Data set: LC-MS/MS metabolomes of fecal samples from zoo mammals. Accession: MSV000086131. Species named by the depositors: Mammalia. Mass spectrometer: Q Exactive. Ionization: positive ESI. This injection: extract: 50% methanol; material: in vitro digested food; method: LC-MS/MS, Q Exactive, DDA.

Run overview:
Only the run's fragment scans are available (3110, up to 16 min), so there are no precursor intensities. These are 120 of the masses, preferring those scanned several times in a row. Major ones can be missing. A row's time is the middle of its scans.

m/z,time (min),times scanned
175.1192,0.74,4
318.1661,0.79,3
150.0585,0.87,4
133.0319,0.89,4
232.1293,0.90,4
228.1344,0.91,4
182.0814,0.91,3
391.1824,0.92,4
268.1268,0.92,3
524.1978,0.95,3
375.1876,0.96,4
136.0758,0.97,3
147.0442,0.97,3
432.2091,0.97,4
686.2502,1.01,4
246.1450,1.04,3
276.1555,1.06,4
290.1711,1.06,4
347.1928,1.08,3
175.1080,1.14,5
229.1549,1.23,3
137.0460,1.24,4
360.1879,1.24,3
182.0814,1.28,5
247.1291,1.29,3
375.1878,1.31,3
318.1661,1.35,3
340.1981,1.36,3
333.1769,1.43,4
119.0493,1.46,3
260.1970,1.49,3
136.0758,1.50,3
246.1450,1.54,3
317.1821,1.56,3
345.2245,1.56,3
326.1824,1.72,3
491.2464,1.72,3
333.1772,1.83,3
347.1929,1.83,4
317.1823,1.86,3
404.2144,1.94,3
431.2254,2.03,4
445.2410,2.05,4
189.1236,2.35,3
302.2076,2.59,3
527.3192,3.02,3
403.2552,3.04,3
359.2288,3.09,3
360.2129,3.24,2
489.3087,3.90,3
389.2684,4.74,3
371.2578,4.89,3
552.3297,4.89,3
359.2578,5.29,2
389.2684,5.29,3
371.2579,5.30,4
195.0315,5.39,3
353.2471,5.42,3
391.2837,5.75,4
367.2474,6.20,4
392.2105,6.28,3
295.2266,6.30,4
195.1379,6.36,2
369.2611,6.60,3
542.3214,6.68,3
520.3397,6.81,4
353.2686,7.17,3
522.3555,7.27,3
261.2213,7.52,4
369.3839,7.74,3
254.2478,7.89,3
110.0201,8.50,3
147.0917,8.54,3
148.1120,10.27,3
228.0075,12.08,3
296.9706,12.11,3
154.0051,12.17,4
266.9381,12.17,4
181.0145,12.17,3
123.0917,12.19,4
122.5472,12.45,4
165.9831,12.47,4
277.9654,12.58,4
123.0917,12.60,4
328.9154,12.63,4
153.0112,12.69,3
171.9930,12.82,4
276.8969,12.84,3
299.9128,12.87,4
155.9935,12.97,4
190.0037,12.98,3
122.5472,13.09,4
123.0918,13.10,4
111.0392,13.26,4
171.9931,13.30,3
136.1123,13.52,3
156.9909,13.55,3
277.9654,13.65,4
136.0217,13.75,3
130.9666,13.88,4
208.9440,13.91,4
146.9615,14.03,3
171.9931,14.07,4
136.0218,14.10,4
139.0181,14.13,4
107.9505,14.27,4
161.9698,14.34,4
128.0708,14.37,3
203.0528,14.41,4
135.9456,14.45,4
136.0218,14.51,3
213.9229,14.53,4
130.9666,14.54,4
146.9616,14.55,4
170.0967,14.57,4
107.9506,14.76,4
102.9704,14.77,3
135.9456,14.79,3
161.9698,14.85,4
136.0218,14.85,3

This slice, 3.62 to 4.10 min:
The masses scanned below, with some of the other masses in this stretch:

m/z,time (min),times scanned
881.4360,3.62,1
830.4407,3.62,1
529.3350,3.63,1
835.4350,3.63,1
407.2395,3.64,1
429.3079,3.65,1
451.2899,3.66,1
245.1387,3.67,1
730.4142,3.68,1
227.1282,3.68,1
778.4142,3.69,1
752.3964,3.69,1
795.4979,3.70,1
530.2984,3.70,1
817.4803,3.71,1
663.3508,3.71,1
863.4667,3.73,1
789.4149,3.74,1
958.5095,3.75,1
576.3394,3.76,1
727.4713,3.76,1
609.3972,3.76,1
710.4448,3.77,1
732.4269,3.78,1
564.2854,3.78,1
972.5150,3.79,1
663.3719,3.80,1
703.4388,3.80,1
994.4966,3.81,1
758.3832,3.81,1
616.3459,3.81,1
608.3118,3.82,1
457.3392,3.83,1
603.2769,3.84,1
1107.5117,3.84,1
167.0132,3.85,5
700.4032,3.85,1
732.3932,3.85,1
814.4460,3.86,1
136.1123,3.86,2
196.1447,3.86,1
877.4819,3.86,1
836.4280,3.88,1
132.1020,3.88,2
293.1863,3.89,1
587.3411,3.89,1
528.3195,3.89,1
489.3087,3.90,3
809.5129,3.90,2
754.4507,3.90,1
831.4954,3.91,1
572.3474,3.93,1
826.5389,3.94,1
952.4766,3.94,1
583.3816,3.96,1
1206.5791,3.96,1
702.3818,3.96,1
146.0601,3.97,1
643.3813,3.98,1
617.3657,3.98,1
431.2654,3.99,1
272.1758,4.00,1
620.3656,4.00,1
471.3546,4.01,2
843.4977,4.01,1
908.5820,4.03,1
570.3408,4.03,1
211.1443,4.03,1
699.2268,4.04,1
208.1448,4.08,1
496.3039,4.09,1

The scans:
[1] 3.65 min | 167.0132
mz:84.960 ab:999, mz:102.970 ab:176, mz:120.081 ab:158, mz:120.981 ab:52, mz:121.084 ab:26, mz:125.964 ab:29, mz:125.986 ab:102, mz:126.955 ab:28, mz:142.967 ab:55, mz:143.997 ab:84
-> Likely calcium adduct ion: CaC5H7N2O2+. Estimated probability 0.86.

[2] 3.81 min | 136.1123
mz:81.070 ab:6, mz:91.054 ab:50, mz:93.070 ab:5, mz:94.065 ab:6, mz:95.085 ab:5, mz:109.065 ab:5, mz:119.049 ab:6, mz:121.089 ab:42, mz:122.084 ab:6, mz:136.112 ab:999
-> The ion is C9H14N+. Estimated probability 1.00.
Peak assignments: 136.112 precursor; 121.089 C8H11N+•; 95.085 C7H11+; 94.065 C6H8N+; 93.070 C7H9+; 91.054 C7H7+; 81.070 C6H9+

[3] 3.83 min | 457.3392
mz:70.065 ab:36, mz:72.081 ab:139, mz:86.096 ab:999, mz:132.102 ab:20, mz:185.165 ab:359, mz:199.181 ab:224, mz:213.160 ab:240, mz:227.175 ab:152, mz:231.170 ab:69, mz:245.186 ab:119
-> The ion is C23H45N4O5+. Estimated probability 1.00.
Peak assignments: 245.186 C12H25N2O3+; 231.170 C11H23N2O3+; 227.175 C12H23N2O2+; 213.160 C11H21N2O2+; 199.181 C11H23N2O+; 185.165 C10H21N2O+; 86.096 C5H12N+; 72.081 C4H10N+

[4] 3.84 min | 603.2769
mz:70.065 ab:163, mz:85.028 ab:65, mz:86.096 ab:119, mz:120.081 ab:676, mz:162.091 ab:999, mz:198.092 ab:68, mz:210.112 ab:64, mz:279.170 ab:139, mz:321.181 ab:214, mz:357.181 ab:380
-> Best ion formula, uncertain: C27H43N2O13+. Estimated probability 0.59.
Peak assignments: 321.181 C17H25N2O4+; 279.170 C15H23N2O3+; 210.112 C11H16NO3+; 198.092 C13H12NO+; 162.091 C10H12NO+; 120.081 C8H10N+; 86.096 C5H12N+; 85.028 C4H5O2+; 70.065 C4H8N+

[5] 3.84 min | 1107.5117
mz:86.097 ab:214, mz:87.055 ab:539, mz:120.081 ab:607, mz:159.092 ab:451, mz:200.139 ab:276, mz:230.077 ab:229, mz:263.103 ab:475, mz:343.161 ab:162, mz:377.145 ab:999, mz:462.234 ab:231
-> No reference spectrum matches. No formula scored well. Small ions: 159.092 C10H11N2+, 120.081 C8H10N+, 87.055 C3H7N2O+, 86.097 C5H12N+. Possible markers: 159.092 (tryptophan immonium), 120.081 (phenylalanine immonium), 86.097 (leucine or isoleucine immonium).

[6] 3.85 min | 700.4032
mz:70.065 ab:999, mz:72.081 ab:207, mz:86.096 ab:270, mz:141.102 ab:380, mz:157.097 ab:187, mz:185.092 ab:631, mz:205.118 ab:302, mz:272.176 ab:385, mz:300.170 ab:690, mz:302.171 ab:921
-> Likely formula C35H53N7O8 ([M+H]+, ion C35H54N7O8+). Estimated probability 0.99.
Peak assignments: 302.171 C13H24N3O5+; 300.170 C17H22N3O2+; 272.176 C16H22N3O+; 205.118 C8H17N2O4+; 185.092 C8H13N2O3+; 157.097 C7H13N2O2+; 141.102 C7H13N2O+; 86.096 C5H12N+; 72.081 C4H10N+; 70.065 C4H8N+

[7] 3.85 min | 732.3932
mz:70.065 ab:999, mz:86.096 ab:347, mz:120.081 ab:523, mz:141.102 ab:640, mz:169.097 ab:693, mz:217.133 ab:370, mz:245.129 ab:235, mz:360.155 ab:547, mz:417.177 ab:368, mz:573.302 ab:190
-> Tentatively CCC(C)C(NC(=O)CNC(=O)C(CC(=O)O)NC(=O)C(Cc1ccccc1)NC(=O)C1CCCN1C(=O)C(C)N)C(=O)NC(CC(C)C)C(=O)O or a related isomer (C35H53N7O10, [M+H]+). Estimated probability 0.52. Class: Polypeptides.
Peak assignments: 573.302 C28H41N6O7+; 360.155 C18H22N3O5+; 245.129 C14H17N2O2+; 217.133 C13H17N2O+; 169.097 C8H13N2O2+; 141.102 C7H13N2O+; 120.081 C8H10N+; 86.096 C5H12N+; 70.065 C4H8N+
Structure candidates for C35H53N7O10 [M+H]+, most likely first: CCC(C)C(NC(=O)CNC(=O)C(CC(=O)O)NC(=O)C(Cc1ccccc1)NC(=O)C1CCCN1C(=O)C(C)N)C(=O)NC(CC(C)C)C(=O)O, p=0.23; none of these, p=0.77

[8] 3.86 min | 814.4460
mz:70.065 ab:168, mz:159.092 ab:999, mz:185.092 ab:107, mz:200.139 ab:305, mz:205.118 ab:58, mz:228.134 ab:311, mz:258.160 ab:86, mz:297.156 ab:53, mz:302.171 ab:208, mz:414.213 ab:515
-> Likely formula C39H59N9O10 ([M+H]+, ion C39H60N9O10+). Estimated probability 0.97.
Peak assignments: 302.171 C13H24N3O5+; 258.160 C15H20N3O+; 228.134 C10H18N3O3+; 205.118 C8H17N2O4+; 200.139 C9H18N3O2+; 185.092 C8H13N2O3+; 159.092 C10H11N2+; 70.065 C4H8N+
Structure candidates for C39H59N9O10 [M+H]+, most likely first: CC(C)CC(NC(=O)C(N)CC(N)=O)C(=O)NC(Cc1c[nH]c2ccccc12)C(=O)NC(C(=O)N1CCCC1C(=O)NC(CO)C(=O)NC(C(=O)O)C(C)C)C(C)C (in silico), p=0.11; none of these, p=0.89

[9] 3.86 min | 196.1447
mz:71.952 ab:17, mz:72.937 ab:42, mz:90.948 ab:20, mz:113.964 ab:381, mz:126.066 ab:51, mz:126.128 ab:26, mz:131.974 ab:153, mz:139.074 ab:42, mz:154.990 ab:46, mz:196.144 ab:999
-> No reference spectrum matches. No formula scored well. Small ions: 126.128 C8H16N+, 126.066 C5H8N3O+.

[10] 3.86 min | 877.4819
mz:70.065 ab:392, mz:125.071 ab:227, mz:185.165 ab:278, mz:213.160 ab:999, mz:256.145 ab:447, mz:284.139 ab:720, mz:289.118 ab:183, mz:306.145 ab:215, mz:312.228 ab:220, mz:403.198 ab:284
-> [M+H]+ of C45H64N8O10; probably Spinorphin, CC(C)CC(N)C(=O)NC(C(=O)NC(C(=O)NC(Cc1ccc(O)cc1)C(=O)N1CCCC1C(=O)NC(Cc1c[nH]c2ccccc12)C(=O)NC(C(=O)O)C(C)O)C(C)C)C(C)C or a near isomer. Estimated probability 0.72. Class: Polypeptides.
Peak assignments: 312.228 C16H30N3O3+; 306.145 C15H20N3O4+; 289.118 C15H17N2O4+; 284.139 C16H18N3O2+; 256.145 C15H18N3O+; 213.160 C11H21N2O2+; 185.165 C10H21N2O+; 125.071 C6H9N2O+; 70.065 C4H8N+

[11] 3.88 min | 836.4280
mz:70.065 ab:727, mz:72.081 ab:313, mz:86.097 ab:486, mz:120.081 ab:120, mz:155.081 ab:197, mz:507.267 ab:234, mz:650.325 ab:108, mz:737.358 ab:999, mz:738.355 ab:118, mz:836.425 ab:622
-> Appears at about the same time as scan 8, and the two masses fit one molecule, C39H59N9O10, as [M+H]+ there and [M+Na]+ here. The ion is then C39H59N9NaO10+.
Peak assignments: 836.425 precursor; 737.358 C34H50N8NaO9+; 155.081 C7H11N2O2+; 120.081 C8H10N+; 86.097 C5H12N+; 72.081 C4H10N+; 70.065 C4H8N+

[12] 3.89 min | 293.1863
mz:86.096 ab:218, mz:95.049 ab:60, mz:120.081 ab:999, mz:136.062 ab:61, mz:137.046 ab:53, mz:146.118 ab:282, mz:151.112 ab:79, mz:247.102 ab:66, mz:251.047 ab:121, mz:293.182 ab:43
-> Likely formula C16H24N2O3 ([M+H]+, ion C16H25N2O3+). Estimated probability 0.94. Class: Carboxylic acids and derivatives.
Peak assignments: 151.112 C10H15O+; 146.118 C7H16NO2+; 120.081 C8H10N+; 95.049 C6H7O+; 86.096 C5H12N+
Structure candidates for C16H24N2O3 [M+H]+, most likely first: COC(=O)C(CC(C)C)NC(=O)C(N)Cc1ccccc1, p=0.46; COC(=O)C(Cc1ccccc1)NC(=O)C(N)CC(C)C, p=0.07; CCC(C)C(NC(=O)C(N)Cc1ccccc1)C(=O)OC (in silico), p=0.03; none of these, p=0.44

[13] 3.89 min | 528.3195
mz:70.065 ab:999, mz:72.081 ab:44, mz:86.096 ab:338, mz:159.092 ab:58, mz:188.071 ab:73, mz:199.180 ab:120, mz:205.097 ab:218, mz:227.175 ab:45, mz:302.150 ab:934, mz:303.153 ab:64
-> Likely formula C28H41N5O5 ([M+H]+, ion C28H42N5O5+). Estimated probability 0.99.
Peak assignments: 302.150 C16H20N3O3+; 227.175 C12H23N2O2+; 205.097 C11H13N2O2+; 199.180 C11H23N2O+; 188.071 C11H10NO2+; 159.092 C10H11N2+; 86.096 C5H12N+; 72.081 C4H10N+; 70.065 C4H8N+
Structure candidates for C28H41N5O5 [M+H]+, most likely first: CCC(C)C(NC(=O)C(N)CC(C)C)C(=O)N1CCCC1C(=O)NC(Cc1c[nH]c2ccccc12)C(=O)O (in silico), p=0.07; CCC(C)C(N)C(=O)NC(C(=O)N1CCCC1C(=O)NC(Cc1c[nH]c2ccccc12)C(=O)O)C(C)CC (in silico), p=0.04; none of these, p=0.89

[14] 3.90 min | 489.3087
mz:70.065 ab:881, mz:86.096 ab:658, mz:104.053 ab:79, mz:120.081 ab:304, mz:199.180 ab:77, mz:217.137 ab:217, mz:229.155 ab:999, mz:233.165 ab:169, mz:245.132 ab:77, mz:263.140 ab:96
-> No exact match. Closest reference: diprotin A, CCC(C)C(N)C(=O)N1CCCC1C(=O)NC(C(=O)O)C(C)CC ([M+H]+ 342.2387), shifted by +147.0684 (+C9H9NO). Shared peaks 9, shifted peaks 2. Formula C26H40N4O5, [M+H]+. The formula is firmer than the structure.
Peak assignments: 263.140 C14H19N2O3+; 245.132 C19H17+; 233.165 C14H21N2O+; 229.155 C11H21N2O3+; 86.096 C5H12N+; 70.065 C4H8N+

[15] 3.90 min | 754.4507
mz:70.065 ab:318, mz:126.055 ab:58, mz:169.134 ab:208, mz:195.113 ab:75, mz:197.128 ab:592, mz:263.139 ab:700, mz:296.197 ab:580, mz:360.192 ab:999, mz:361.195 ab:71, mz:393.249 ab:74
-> The ion is C39H60N7O8+. Estimated probability 0.92. Class: Polypeptides.
Peak assignments: 360.192 C19H26N3O4+; 296.197 C15H26N3O3+; 263.139 C14H19N2O3+; 197.128 C10H17N2O2+; 195.113 C10H15N2O2+; 169.134 C9H17N2O+; 126.055 C6H8NO2+; 70.065 C4H8N+

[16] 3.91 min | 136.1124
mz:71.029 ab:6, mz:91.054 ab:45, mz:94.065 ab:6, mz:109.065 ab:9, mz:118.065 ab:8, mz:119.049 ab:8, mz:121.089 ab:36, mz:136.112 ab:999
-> The ion is C9H14N+. Estimated probability 1.00.
Peak assignments: 136.112 precursor; 121.089 C8H11N+•; 94.065 C6H8N+; 91.054 C7H7+

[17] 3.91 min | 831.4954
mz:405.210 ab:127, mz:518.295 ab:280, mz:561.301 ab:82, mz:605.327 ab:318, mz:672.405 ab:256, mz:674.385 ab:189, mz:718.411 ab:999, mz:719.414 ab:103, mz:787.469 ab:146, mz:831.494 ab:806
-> Best ion formula, uncertain: C39H68N8NaO10+. Estimated probability 0.52.
Peak assignments: 831.494 precursor; 787.469 C37H64N8NaO9+; 718.411 C33H57N7NaO9+; 674.385 C31H53N7NaO8+; 672.405 C32H55N7NaO7+
Structure candidates for C39H68N8O10 [M+Na]+, most likely first: CCC(C)C(N)C(=O)N1CCCC1C(=O)NCC(=O)NC(CC(C)C)C(=O)N1CCCC1C(=O)NC(CC(C)C)C(=O)NC(CO)C(=O)NC(CC(C)C)C(=O)O, p=0.20; none of these, p=0.80

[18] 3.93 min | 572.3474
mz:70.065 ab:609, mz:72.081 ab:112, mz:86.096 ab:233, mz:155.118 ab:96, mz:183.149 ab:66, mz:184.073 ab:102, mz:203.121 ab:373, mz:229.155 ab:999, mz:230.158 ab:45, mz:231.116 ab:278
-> Likely formula C27H49N5O6S ([M+H]+, ion C27H50N5O6S+). Estimated probability 0.97.
Peak assignments: 229.155 C11H21N2O3+; 203.121 C9H19N2OS+; 183.149 C10H19N2O+; 155.118 C8H15N2O+; 86.096 C5H12N+; 72.081 C4H10N+; 70.065 C4H8N+

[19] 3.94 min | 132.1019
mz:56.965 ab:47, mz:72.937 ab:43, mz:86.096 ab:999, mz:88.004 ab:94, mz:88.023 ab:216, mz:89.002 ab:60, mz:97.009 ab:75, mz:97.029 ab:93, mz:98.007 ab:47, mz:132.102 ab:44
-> Likely formula C6H13NO2 ([M+H]+, ion C6H14NO2+). Estimated probability 0.96. Class: Carboxylic acids and derivatives.
Peak assignments: 132.102 precursor; 86.096 C5H12N+
Structure candidates for C6H13NO2 [M+H]+, most likely first: Leucine, CC(C)CC(N)C(=O)O, p=0.49; Isoleucine, CCC(C)C(N)C(=O)O, p=0.08; Norleucine, CCCCC(N)C(=O)O, p=0.03; none of these, p=0.40

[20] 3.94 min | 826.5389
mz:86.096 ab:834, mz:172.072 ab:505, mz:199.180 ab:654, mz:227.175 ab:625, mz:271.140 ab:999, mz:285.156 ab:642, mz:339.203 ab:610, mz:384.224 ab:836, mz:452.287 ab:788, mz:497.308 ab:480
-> Best ion formula, uncertain: C39H72N9O10+. This ion alone may not settle the call. Estimated probability 0.73.
Peak assignments: 285.156 C12H21N4O4+; 271.140 C11H19N4O4+; 227.175 C12H23N2O2+; 199.180 C11H23N2O+; 172.072 C6H10N3O3+; 86.096 C5H12N+

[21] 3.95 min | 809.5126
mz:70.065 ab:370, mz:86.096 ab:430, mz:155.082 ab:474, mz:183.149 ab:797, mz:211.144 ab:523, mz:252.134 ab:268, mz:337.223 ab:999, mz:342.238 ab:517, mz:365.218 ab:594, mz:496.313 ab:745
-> Likely formula C39H68N8O10 ([M+H]+, ion C39H69N8O10+). Estimated probability 0.71.
Peak assignments: 342.238 C17H32N3O4+; 252.134 C12H18N3O3+; 211.144 C11H19N2O2+; 183.149 C10H19N2O+; 155.082 C7H11N2O2+; 86.096 C5H12N+; 70.065 C4H8N+

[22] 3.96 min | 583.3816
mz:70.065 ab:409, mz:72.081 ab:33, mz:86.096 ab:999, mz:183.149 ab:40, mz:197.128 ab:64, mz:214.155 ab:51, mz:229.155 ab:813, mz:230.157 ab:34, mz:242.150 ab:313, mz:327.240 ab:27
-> The ion is C28H51N6O7+. Estimated probability 0.99. Class: Polypeptides.
Peak assignments: 242.150 C11H20N3O3+; 229.155 C11H21N2O3+; 214.155 C10H20N3O2+; 197.128 C10H17N2O2+; 86.096 C5H12N+; 70.065 C4H8N+

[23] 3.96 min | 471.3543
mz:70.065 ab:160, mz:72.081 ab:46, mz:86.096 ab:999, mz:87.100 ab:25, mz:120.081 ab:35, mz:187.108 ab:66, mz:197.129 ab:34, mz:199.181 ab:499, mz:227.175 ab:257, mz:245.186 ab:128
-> The ion is C24H47N4O5+. Estimated probability 1.00.
Peak assignments: 245.186 C12H25N2O3+; 227.175 C12H23N2O2+; 199.181 C11H23N2O+; 187.108 C8H15N2O3+; 86.096 C5H12N+; 72.081 C4H10N+; 70.065 C4H8N+

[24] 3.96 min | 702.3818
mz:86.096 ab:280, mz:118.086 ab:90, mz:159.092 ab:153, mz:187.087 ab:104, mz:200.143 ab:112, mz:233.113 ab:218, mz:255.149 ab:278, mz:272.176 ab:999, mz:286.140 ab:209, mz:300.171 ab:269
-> The ion is C34H52N7O9+. Estimated probability 0.98. Class: Polypeptides.
Peak assignments: 300.171 C17H22N3O2+; 286.140 C12H20N3O5+; 272.176 C16H22N3O+; 255.149 C16H19N2O+; 233.113 C9H17N2O5+; 200.143 C14H18N+; 187.087 C11H11N2O+; 159.092 C10H11N2+; 118.086 C5H12NO2+; 86.096 C5H12N+

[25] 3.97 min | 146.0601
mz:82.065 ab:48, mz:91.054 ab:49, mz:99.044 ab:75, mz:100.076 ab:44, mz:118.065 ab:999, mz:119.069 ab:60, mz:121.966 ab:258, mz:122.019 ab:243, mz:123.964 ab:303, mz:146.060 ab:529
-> The ion is C9H8NO+. Estimated probability 1.00. Class: Indoles and derivatives.
Peak assignments: 146.060 precursor; 118.065 C8H8N+; 91.054 C7H7+

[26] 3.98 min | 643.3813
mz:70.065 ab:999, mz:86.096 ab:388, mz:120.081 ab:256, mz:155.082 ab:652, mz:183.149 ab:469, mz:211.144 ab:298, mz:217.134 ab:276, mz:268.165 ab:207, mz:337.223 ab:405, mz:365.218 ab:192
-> Likely formula C33H50N6O7 ([M+H]+, ion C33H51N6O7+). Estimated probability 0.75. Class: Polypeptides.
Peak assignments: 365.218 C18H29N4O4+; 268.165 C13H22N3O3+; 217.134 C13H17N2O+; 211.144 C11H19N2O2+; 183.149 C10H19N2O+; 155.082 C7H11N2O2+; 120.081 C8H10N+; 86.096 C5H12N+; 70.065 C4H8N+
Structure candidates for C33H50N6O7 [M+H]+, most likely first: CCC(C)C(NC(=O)C1CCCN1C(=O)C(Cc1ccccc1)NC(=O)C1CCCN1C(=O)CN)C(=O)NC(CC(C)C)C(=O)O, p=0.18; CCC(C)C(NC(=O)C(NC(=O)C1CCCN1C(=O)C(Cc1ccccc1)NC(=O)C1CCCN1C(=O)CN)C(C)CC)C(=O)O, p=0.12; none of these, p=0.70

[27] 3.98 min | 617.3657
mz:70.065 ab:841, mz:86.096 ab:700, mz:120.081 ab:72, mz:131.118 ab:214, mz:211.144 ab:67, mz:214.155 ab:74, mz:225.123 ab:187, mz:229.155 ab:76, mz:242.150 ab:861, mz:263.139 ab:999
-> Likely formula C31H48N6O7 ([M+H]+, ion C31H49N6O7+). Estimated probability 0.89. Class: Polypeptides.
Peak assignments: 263.139 C14H19N2O3+; 242.150 C11H20N3O3+; 229.155 C11H21N2O3+; 225.123 C11H17N2O3+; 214.155 C10H20N3O2+; 211.144 C11H19N2O2+; 131.118 C6H15N2O+; 120.081 C8H10N+; 86.096 C5H12N+; 70.065 C4H8N+

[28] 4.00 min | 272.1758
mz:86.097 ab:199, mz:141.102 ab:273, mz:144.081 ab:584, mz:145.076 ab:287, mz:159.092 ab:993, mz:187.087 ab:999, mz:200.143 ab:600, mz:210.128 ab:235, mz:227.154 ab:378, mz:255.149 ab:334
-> The ion is C16H22N3O+. Estimated probability 0.94.
Peak assignments: 255.149 C16H19N2O+; 227.154 C15H19N2+; 210.128 C15H16N+; 200.143 C14H18N+; 187.087 C11H11N2O+; 159.092 C10H11N2+; 145.076 C9H9N2+; 144.081 C10H10N+; 141.102 C7H13N2O+; 86.097 C5H12N+

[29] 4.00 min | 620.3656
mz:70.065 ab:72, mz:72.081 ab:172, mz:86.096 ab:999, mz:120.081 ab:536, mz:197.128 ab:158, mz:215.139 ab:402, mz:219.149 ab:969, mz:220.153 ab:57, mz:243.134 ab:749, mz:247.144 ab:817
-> Likely formula C31H49N5O8 ([M+H]+, ion C31H50N5O8+). Estimated probability 0.99.
Peak assignments: 247.144 C14H19N2O2+; 243.134 C11H19N2O4+; 219.149 C13H19N2O+; 215.139 C10H19N2O3+; 197.128 C10H17N2O2+; 120.081 C8H10N+; 86.096 C5H12N+; 72.081 C4H10N+; 70.065 C4H8N+
Structure candidates for C31H49N5O8 [M+H]+, most likely first: CCC(C)C(NC(=O)C(CCC(=O)O)NC(=O)C(NC(=O)C(NC(=O)C(N)Cc1ccccc1)C(C)C)C(C)CC)C(=O)O (in silico), p=0.10; none of these, p=0.90

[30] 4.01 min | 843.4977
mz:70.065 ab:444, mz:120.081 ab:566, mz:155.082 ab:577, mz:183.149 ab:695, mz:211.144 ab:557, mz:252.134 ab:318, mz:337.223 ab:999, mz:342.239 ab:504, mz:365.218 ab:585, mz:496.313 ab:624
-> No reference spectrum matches. No formula scored well. Small ions: 155.082 C7H11N2O2+, 120.081 C8H10N+, 70.065 C4H8N+. Possible markers: 120.081 (phenylalanine immonium), 70.065 (proline immonium).

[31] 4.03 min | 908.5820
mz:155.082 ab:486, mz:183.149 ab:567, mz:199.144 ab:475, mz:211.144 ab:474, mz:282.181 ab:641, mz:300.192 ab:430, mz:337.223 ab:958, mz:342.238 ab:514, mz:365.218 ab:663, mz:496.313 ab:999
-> Best ion formula, uncertain: C44H78N9O11+. Estimated probability 0.54. Class: Carboxylic acids and derivatives.
Peak assignments: 342.238 C17H32N3O4+; 300.192 C14H26N3O4+; 282.181 C14H24N3O3+; 211.144 C11H19N2O2+; 199.144 C10H19N2O2+; 183.149 C10H19N2O+; 155.082 C7H11N2O2+

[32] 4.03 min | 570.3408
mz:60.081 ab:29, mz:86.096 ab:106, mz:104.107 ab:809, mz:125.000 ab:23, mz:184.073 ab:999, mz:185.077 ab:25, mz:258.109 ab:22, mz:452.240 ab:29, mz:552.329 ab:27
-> Tentatively the lipid LPC 18:1;O3 (C26H52NO10P, [M+H]+). Estimated probability 0.95.
Peak assignments: 184.073 C5H15NO4P+; 104.107 C5H14NO+; 86.096 C5H12N+

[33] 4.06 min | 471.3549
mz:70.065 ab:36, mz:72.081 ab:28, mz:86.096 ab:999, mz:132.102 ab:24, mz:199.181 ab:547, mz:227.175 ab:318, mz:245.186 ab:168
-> The ion is C24H47N4O5+. Estimated probability 1.00.
Peak assignments: 245.186 C12H25N2O3+; 227.175 C12H23N2O2+; 199.181 C11H23N2O+; 86.096 C5H12N+

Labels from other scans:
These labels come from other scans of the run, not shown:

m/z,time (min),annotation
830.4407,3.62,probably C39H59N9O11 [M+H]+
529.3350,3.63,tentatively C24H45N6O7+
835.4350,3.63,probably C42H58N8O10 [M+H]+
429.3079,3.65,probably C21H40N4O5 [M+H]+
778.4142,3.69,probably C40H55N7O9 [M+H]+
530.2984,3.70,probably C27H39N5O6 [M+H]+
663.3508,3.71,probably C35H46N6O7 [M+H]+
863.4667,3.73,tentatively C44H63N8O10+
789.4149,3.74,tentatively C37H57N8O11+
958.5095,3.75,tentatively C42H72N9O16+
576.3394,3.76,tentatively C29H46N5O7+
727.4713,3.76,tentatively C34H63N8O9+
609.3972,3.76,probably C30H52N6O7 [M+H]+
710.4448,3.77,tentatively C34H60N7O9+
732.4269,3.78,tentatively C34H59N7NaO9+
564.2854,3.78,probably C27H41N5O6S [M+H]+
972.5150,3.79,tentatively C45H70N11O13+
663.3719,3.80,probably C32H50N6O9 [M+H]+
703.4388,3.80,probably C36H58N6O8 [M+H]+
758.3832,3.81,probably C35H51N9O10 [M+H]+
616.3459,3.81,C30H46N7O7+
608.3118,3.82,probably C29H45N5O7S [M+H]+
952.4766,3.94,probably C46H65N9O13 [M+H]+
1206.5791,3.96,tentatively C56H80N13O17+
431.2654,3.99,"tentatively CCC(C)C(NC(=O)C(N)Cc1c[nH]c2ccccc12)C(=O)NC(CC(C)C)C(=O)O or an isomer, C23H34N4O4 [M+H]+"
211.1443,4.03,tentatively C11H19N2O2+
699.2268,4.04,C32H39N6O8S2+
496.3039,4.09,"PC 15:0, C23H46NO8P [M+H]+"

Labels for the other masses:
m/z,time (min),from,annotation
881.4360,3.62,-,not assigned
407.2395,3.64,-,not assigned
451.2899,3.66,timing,probably [M+Na]+ of the molecule that gives 429.3079 (C21H40N4O5)
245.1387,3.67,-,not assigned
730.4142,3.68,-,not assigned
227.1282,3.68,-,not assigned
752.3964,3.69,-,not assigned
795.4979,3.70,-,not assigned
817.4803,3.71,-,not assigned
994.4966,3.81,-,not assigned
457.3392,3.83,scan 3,C23H45N4O5+
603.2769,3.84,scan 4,tentatively C27H43N2O13+
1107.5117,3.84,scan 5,not assigned
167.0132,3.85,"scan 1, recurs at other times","probably a calcium adduct ion (perhaps background, or a peak's tail)"
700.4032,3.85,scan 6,probably C35H53N7O8 [M+H]+
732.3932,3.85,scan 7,"tentatively CCC(C)C(NC(=O)CNC(=O)C(CC(=O)O)NC(=O)C(Cc1ccccc1)NC(=O)C1CCCN1C(=O)C(C)N)C(=O)NC(CC(C)C)C(=O)O or an isomer, C35H53N7O10 [M+H]+"
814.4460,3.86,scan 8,probably C39H59N9O10 [M+H]+
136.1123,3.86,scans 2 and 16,C9H14N+
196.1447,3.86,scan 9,not assigned
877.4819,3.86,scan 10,"likely Spinorphin or an isomer, C45H64N8O10 [M+H]+"
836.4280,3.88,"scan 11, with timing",probably [M+Na]+ of the molecule that gives 814.4460 (C39H59N9O10)
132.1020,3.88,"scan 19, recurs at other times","probably C6H13NO2 [M+H]+ (perhaps background, or a peak's tail)"
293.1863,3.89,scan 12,probably C16H24N2O3 [M+H]+
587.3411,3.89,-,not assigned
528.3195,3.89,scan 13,probably C28H41N5O5 [M+H]+
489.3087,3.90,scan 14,probably C26H40N4O5 [M+H]+
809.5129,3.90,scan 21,probably C39H68N8O10 [M+H]+
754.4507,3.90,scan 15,C39H60N7O8+
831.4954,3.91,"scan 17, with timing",probably [M+Na]+ of the molecule that gives 809.5129 (C39H68N8O10)
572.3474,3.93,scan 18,probably C27H49N5O6S [M+H]+
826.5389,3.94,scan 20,tentatively C39H72N9O10+
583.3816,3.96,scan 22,C28H51N6O7+
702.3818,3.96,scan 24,C34H52N7O9+
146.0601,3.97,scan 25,C9H8NO+
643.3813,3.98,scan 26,probably C33H50N6O7 [M+H]+
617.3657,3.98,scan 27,probably C31H48N6O7 [M+H]+
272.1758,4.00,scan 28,C16H22N3O+
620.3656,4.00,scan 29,probably C31H49N5O8 [M+H]+
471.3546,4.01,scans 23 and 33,C24H47N4O5+
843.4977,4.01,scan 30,not assigned
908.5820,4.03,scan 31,tentatively C44H78N9O11+
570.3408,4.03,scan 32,"tentatively LPC 18:1;O3, C26H52NO10P [M+H]+"
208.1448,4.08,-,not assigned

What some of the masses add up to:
- At 3.65 min, 2 masses probably come from one molecule, C21H40N4O5: 429.3079 [M+H]+ and 451.2899 [M+Na]+.
- At 3.86 min, 2 masses probably come from one molecule, C39H59N9O10: 814.4460 [M+H]+ and 836.4280 [M+Na]+.
- At 3.90 min, 2 masses probably come from one molecule, C39H68N8O10: 809.5129 [M+H]+ and 831.4954 [M+Na]+.